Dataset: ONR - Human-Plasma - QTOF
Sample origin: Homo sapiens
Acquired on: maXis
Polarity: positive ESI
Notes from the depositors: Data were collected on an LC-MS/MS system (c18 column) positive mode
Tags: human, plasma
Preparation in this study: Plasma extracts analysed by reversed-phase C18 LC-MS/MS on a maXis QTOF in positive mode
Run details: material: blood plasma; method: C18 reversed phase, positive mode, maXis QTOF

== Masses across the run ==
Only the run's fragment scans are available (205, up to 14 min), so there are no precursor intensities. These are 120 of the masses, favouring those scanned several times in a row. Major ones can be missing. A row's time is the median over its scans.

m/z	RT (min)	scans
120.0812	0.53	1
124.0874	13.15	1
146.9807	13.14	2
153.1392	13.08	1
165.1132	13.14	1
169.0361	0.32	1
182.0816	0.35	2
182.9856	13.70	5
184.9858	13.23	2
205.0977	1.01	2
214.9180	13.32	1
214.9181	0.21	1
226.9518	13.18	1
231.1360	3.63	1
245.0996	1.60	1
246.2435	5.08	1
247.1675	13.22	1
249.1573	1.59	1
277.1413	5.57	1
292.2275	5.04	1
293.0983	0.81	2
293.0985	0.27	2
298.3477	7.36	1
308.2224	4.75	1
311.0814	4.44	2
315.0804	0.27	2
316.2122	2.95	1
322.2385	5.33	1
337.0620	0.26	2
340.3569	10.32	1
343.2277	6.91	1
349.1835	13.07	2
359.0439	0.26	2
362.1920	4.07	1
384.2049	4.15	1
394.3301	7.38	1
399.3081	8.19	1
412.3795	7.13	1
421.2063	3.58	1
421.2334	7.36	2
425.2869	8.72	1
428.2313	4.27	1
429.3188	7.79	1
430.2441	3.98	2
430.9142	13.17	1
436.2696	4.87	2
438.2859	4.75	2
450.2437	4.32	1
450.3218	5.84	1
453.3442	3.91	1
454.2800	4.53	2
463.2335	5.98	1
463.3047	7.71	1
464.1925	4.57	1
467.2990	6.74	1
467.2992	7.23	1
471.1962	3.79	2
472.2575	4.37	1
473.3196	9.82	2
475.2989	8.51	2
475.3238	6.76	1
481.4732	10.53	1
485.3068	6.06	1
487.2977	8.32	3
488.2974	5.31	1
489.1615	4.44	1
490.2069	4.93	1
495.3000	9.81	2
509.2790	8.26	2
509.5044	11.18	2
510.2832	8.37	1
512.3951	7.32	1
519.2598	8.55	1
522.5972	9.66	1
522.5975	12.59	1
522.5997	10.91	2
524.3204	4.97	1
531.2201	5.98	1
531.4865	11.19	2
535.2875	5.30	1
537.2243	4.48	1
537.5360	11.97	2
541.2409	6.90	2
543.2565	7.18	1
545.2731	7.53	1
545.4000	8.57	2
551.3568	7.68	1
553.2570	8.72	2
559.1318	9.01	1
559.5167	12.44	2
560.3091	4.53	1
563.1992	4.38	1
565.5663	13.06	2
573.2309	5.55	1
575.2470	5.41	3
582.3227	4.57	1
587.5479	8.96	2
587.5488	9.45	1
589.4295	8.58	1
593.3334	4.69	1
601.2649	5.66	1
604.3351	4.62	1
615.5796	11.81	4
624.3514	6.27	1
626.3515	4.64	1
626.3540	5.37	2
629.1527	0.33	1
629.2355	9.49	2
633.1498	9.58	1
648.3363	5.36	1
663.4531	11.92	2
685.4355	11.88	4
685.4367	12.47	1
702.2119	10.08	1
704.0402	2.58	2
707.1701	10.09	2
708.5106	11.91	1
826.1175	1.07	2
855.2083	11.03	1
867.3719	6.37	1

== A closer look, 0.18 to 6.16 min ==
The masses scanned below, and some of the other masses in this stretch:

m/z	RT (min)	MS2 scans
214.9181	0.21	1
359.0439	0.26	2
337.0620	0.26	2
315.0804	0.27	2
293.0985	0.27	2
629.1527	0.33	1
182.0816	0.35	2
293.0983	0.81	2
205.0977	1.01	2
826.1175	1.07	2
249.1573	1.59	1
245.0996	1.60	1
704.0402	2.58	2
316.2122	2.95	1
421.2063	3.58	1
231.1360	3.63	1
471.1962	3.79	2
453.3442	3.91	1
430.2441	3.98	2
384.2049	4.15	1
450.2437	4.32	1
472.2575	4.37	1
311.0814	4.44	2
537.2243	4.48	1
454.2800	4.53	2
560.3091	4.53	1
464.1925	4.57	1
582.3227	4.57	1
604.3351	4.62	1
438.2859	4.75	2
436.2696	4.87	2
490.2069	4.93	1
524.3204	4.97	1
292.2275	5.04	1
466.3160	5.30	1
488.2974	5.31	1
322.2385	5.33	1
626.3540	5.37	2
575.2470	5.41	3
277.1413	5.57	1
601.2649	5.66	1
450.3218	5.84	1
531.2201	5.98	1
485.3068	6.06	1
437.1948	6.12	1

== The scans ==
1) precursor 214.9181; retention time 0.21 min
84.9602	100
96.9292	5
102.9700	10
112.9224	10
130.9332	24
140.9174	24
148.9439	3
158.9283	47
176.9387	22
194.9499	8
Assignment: Reads as inorganic or metal-containing ion. Estimated probability 0.80.

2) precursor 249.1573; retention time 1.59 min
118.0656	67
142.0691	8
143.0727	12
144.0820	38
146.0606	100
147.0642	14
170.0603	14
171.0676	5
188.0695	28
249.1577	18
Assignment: Unknown.

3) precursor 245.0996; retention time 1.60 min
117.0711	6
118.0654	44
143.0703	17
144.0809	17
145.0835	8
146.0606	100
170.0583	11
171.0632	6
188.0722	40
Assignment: By mass alone: 118.0654 C8H8N+, 117.0711 C9H9+.

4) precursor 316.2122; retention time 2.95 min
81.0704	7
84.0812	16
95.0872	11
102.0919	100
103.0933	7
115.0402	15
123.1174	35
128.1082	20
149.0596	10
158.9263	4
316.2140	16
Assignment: Likely formula C16H29NO5 ([M+H]+, ion C16H30NO5+). Estimated probability 0.89.
Peak formulas, by exact mass: m/z 316.2140 precursor; m/z 149.0596 C9H9O2+; m/z 128.1082 C7H14NO+ loss of C9H16O4; m/z 123.1174 C9H15+ loss of C7H15NO5; m/z 115.0402 C5H7O3+; m/z 102.0919 C5H12NO+; m/z 84.0812 C5H10N+; m/z 81.0704 C6H9+
Candidates for C16H29NO5 [M+H]+, with the chance of each: COC(=O)CCC(=O)OCCN1C(C)(C)CC(O)CC1(C)C: 0.11; CC1(C)CC(OC(=O)CCCC(=O)O)CC(C)(C)N1CCO (in silico): 0.03; COC(=O)CCC(=O)OC1CC(C)(C)N(CCO)C(C)(C)C1 (in silico): 0.03; other: 0.83

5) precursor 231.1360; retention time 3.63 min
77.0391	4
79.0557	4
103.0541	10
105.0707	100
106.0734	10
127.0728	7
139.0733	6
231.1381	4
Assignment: Likely formula C11H14N6 ([M+H]+, ion C11H15N6+). Estimated probability 0.79.
Peak formulas, by exact mass: m/z 231.1381 precursor; m/z 77.0391 C6H5+ loss of C5H10N6
Candidates for C11H14N6 [M+H]+, with the chance of each: 2-N-[(2-methylphenyl)methyl]-1,3,5-triazine-2,4,6-triamine, Cc1ccccc1CNc1nc(N)nc(N)n1: 0.50; 2-N-[(4-methylphenyl)methyl]-1,3,5-triazine-2,4,6-triamine, Cc1ccc(CNc2nc(N)nc(N)n2)cc1: 0.04; other: 0.46

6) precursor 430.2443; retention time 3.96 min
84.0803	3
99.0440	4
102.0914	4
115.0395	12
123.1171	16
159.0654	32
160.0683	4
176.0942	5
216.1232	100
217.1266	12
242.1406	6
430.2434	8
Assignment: [M+H]+ of C21H35NO8, probably COC(=O)CCC(=O)OCCN1C(C)(C)CC(OC(=O)CCC(=O)OC)CC1(C)C. Estimated probability 0.78. Class: Carboxylic acids and derivatives.
Peak formulas, by exact mass: m/z 430.2434 precursor; m/z 242.1406 C12H20NO4+ loss of C9H16O4; m/z 216.1232 C10H18NO4+; m/z 159.0654 C7H11O4+; m/z 123.1171 C9H15+; m/z 115.0395 C5H7O3+
Candidates for C21H35NO8 [M+H]+, with the chance of each: COC(=O)CCC(=O)OCCN1C(C)(C)CC(OC(=O)CCC(=O)OC)CC1(C)C: 0.78; other: 0.22

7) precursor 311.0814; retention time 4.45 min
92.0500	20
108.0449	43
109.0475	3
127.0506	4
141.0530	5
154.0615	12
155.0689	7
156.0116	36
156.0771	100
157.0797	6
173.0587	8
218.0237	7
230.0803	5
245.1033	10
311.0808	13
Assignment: [M+H]+ of C12H14N4O4S, probably Sulfadimethoxine, COc1cc(NS(=O)(=O)c2ccc(N)cc2)nc(OC)n1. Estimated probability 0.79.
Peak formulas, by exact mass: m/z 311.0808 precursor; m/z 245.1033 C12H13N4O2+ loss of H2O2S; m/z 218.0237 C6H8N3O4S+ loss of C6H7N; m/z 156.0771 C6H10N3O2+ loss of C6H5NO2S; m/z 156.0116 C6H6NO2S+ loss of C6H9N3O2; m/z 154.0615 C6H8N3O2+ loss of C6H7NO2S; m/z 108.0449 C6H6NO+; m/z 92.0500 C6H6N+
Candidates for C12H14N4O4S [M+H]+, with the chance of each: Sulfadimethoxine, COc1cc(NS(=O)(=O)c2ccc(N)cc2)nc(OC)n1: 0.79; sulphamoprine, COc1cc(OC)nc(NS(=O)(=O)c2ccc(N)cc2)n1: 0.09; Sulfadoxine, COc1ncnc(NS(=O)(=O)c2ccc(N)cc2)c1OC: 0.05; other: 0.07

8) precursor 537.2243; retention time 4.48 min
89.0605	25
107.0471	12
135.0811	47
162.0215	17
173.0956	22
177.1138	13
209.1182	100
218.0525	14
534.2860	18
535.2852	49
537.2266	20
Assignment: Best ion formula, uncertain: C26H37N2O8S+. This scan alone may not settle the call. Estimated probability 0.62.
Peak formulas, by exact mass: m/z 537.2266 precursor; m/z 218.0525 C11H10N2OS+•; m/z 209.1182 C12H17O3+; m/z 135.0811 C9H11O+; m/z 89.0605 C4H9O2+

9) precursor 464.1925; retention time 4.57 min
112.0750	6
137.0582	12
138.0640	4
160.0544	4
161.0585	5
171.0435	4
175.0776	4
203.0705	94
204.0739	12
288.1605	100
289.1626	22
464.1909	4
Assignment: Likely formula C23H29NO9 ([M+H]+, ion C23H30NO9+). Estimated probability 0.90. Class: Organooxygen compounds. This scan alone may not settle the call.
Peak formulas, by exact mass: m/z 464.1909 precursor; m/z 288.1605 C17H22NO3+ loss of C6H8O6; m/z 203.0705 C12H11O3+
Candidates for C23H29NO9 [M+H]+, with the chance of each: COc1cc(C=CC=CC(=O)N2CCCCC2)ccc1OC1OC(C(=O)O)C(O)C(O)C1O (in silico): 0.18; other: 0.82

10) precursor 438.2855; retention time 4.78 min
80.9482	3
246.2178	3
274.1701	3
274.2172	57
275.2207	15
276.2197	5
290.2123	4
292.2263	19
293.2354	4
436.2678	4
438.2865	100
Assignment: Best ion formula, uncertain: C24H40NO6+. Estimated probability 0.57.
Peak formulas, by exact mass: m/z 438.2865 precursor; m/z 290.2123 C18H28NO2+ loss of C6H12O4; m/z 274.2172 C18H28NO+ loss of C6H12O5

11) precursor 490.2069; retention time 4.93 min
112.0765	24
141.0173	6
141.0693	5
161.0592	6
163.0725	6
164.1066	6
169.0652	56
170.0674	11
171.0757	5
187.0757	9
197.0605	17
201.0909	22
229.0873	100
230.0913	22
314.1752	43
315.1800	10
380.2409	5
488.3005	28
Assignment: Likely formula C25H31NO9 ([M+H]+, ion C25H32NO9+). Estimated probability 0.86.
Peak formulas, by exact mass: m/z 314.1752 C19H24NO3+ loss of C6H8O6; m/z 229.0873 C14H13O3+; m/z 201.0909 C13H13O2+; m/z 197.0605 C13H9O2+; m/z 187.0757 C12H11O2+; m/z 169.0652 C12H9O+; m/z 164.1066 C10H14NO+; m/z 112.0765 C6H10NO+
Candidates for C25H31NO9 [M+H]+, with the chance of each: COc1cc(C=CC=CC=CC(=O)N2CCCCC2)ccc1OC1OC(C(=O)O)C(O)C(O)C1O (in silico): 0.15; other: 0.85

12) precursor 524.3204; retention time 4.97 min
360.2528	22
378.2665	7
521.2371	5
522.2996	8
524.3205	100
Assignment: Likely formula C28H45NO8 ([M+H]+, ion C28H46NO8+). Estimated probability 0.88.
Peak formulas, by exact mass: m/z 524.3205 precursor; m/z 378.2665 C22H36NO4+ loss of C6H10O4; m/z 360.2528 C22H34NO3+ loss of C6H12O5

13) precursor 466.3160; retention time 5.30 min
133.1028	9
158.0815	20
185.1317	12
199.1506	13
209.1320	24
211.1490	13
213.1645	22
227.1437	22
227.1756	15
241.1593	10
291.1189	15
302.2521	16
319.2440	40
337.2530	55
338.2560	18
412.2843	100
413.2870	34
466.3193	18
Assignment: [M+H]+ of C26H43NO6, probably glycocholic acid, CC(CCC(=O)NCC(=O)O)C1CCC2C3C(O)CC4CC(O)CCC4(C)C3CC(O)C12C. Estimated probability 0.86. Class: Steroids and steroid derivatives.
Peak formulas, by exact mass: m/z 466.3193 precursor; m/z 412.2843 C26H38NO3+ loss of 3 H2O; m/z 337.2530 C24H33O+; m/z 319.2440 C24H31+; m/z 241.1593 C17H21O+; m/z 227.1437 C16H19O+; m/z 213.1645 C16H21+; m/z 211.1490 C16H19+; m/z 158.0815 C7H12NO3+
Candidates for C26H43NO6 [M+H]+, with the chance of each: glycocholic acid, CC(CCC(=O)NCC(=O)O)C1CCC2C3C(O)CC4CC(O)CCC4(C)C3CC(O)C12C: 0.86; other: 0.14

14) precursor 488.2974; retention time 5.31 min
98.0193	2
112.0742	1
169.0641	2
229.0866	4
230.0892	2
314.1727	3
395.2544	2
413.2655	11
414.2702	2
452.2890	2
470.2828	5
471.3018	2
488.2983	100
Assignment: Elutes with scan 13, and the two masses fit one molecule, C26H43NO6, as [M+H]+ there and [M+Na]+ here. That would make the ion C26H43NNaO6+.

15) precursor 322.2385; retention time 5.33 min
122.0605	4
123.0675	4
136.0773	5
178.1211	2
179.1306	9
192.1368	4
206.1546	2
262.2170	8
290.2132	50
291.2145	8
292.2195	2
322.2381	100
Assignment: Tentatively methyl 12-(5-hydroxy-6-methyl-2-pyridinyl)dodecanoate, COC(=O)CCCCCCCCCCCc1ccc(O)c(C)n1 or a related isomer (C19H31NO3, [M+H]+). Estimated probability 0.50.
Peak formulas, by exact mass: m/z 322.2381 precursor; m/z 290.2132 C18H28NO2+ loss of CH4O; m/z 262.2170 C17H28NO+ loss of C2H4O2; m/z 206.1546 C13H20NO+ loss of C6H12O2; m/z 179.1306 C11H17NO+•; m/z 122.0605 C7H8NO+
Candidates for C19H31NO3 [M+H]+, with the chance of each: methyl 12-(5-hydroxy-6-methyl-2-pyridinyl)dodecanoate, COC(=O)CCCCCCCCCCCc1ccc(O)c(C)n1: 0.27; other: 0.73

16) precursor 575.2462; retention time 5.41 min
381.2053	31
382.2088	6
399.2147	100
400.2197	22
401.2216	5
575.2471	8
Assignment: Likely formula C28H40O11 ([M+Na]+, ion C28H40NaO11+). Estimated probability 0.77.
Peak formulas, by exact mass: m/z 575.2471 precursor; m/z 399.2147 C22H32NaO5+ loss of C6H8O6; m/z 381.2053 C22H30NaO4+ loss of C6H10O7

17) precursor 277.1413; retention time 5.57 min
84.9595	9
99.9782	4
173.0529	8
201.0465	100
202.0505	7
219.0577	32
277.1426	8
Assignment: Ion formula C14H22NaO4+; adduct and structure open. Another ion of the same compound would help confirm this. Some main peaks are unassigned, so the spectrum may be mixed.

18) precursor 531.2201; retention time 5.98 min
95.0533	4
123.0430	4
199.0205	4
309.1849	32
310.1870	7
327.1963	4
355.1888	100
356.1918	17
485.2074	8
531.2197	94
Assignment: Likely formula C26H36O10 ([M+Na]+, ion C26H36NaO10+). Estimated probability 0.89.
Peak formulas, by exact mass: m/z 531.2197 precursor; m/z 355.1888 C20H28NaO4+ loss of C6H8O6; m/z 123.0430 C5H8NaO2+

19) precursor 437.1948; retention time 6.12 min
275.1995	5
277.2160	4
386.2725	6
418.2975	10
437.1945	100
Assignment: Best ion formula, uncertain: C24H30NaO6+.

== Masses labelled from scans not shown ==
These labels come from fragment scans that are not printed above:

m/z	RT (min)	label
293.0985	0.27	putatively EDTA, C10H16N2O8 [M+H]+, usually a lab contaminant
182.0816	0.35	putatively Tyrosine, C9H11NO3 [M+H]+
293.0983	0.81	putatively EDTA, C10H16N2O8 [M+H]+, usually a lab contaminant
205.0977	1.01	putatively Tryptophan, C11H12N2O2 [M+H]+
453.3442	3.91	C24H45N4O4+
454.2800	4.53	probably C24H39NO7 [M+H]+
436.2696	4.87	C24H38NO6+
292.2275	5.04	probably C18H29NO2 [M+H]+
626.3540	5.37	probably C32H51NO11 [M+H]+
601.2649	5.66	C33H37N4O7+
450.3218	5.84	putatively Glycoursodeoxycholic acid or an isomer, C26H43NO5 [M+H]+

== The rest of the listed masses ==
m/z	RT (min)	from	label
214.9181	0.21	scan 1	probably an inorganic or metal-containing ion
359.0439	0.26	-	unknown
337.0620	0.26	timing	probably [M+2Na-H]+ of the molecule that gives 293.0985 (putatively EDTA), usually a lab contaminant
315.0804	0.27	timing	probably [M+Na]+ of the molecule that gives 293.0985 (putatively EDTA), usually a lab contaminant
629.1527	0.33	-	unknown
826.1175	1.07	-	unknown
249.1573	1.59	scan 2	unknown
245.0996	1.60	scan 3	unknown
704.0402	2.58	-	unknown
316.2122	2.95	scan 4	probably C16H29NO5 [M+H]+
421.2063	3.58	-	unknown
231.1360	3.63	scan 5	probably C11H14N6 [M+H]+
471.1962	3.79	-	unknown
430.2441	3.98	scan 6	likely COC(=O)CCC(=O)OCCN1C(C)(C)CC(OC(=O)CCC(=O)OC)CC1(C)C, C21H35NO8 [M+H]+, usually a lab contaminant
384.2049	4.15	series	likely a PEG-type polymer or detergent, in a series with steps of C2H4O
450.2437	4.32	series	likely a PEG-type polymer or detergent, in a series with steps of C2H4O
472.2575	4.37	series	likely a PEG-type polymer or detergent, in a series with steps of C2H4O
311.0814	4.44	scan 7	likely Sulfadimethoxine, C12H14N4O4S [M+H]+, often an added standard
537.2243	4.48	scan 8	tentatively C26H37N2O8S+
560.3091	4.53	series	likely a PEG-type polymer or detergent, in a series with steps of C2H4O
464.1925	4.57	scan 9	probably C23H29NO9 [M+H]+
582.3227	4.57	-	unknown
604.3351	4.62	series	likely a PEG-type polymer or detergent, in a series with steps of C2H4O
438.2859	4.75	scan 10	tentatively C24H40NO6+
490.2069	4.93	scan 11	probably C25H31NO9 [M+H]+
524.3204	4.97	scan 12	probably C28H45NO8 [M+H]+
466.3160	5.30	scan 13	likely glycocholic acid, C26H43NO6 [M+H]+
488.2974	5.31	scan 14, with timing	probably [M+Na]+ of the molecule that gives 466.3160 (likely glycocholic acid)
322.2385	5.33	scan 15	tentatively methyl 12-(5-hydroxy-6-methyl-2-pyridinyl)dodecanoate or an isomer, C19H31NO3 [M+H]+
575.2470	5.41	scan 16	probably C28H40O11 [M+Na]+
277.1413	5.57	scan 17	probably C14H22NaO4+ (the spectrum may be mixed)
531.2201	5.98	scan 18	probably C26H36O10 [M+Na]+
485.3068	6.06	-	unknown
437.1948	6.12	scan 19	tentatively C24H30NaO6+

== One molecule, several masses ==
- At 0.27 min, 3 masses probably come from one molecule, putatively EDTA (C10H16N2O8), usually a lab contaminant: 293.0985 [M+H]+, 315.0804 [M+Na]+ and 337.0620 [M+2Na-H]+.
- At 5.30 min, 2 masses probably come from one molecule, likely glycocholic acid (C26H43NO6): 466.3160 [M+H]+ and 488.2974 [M+Na]+.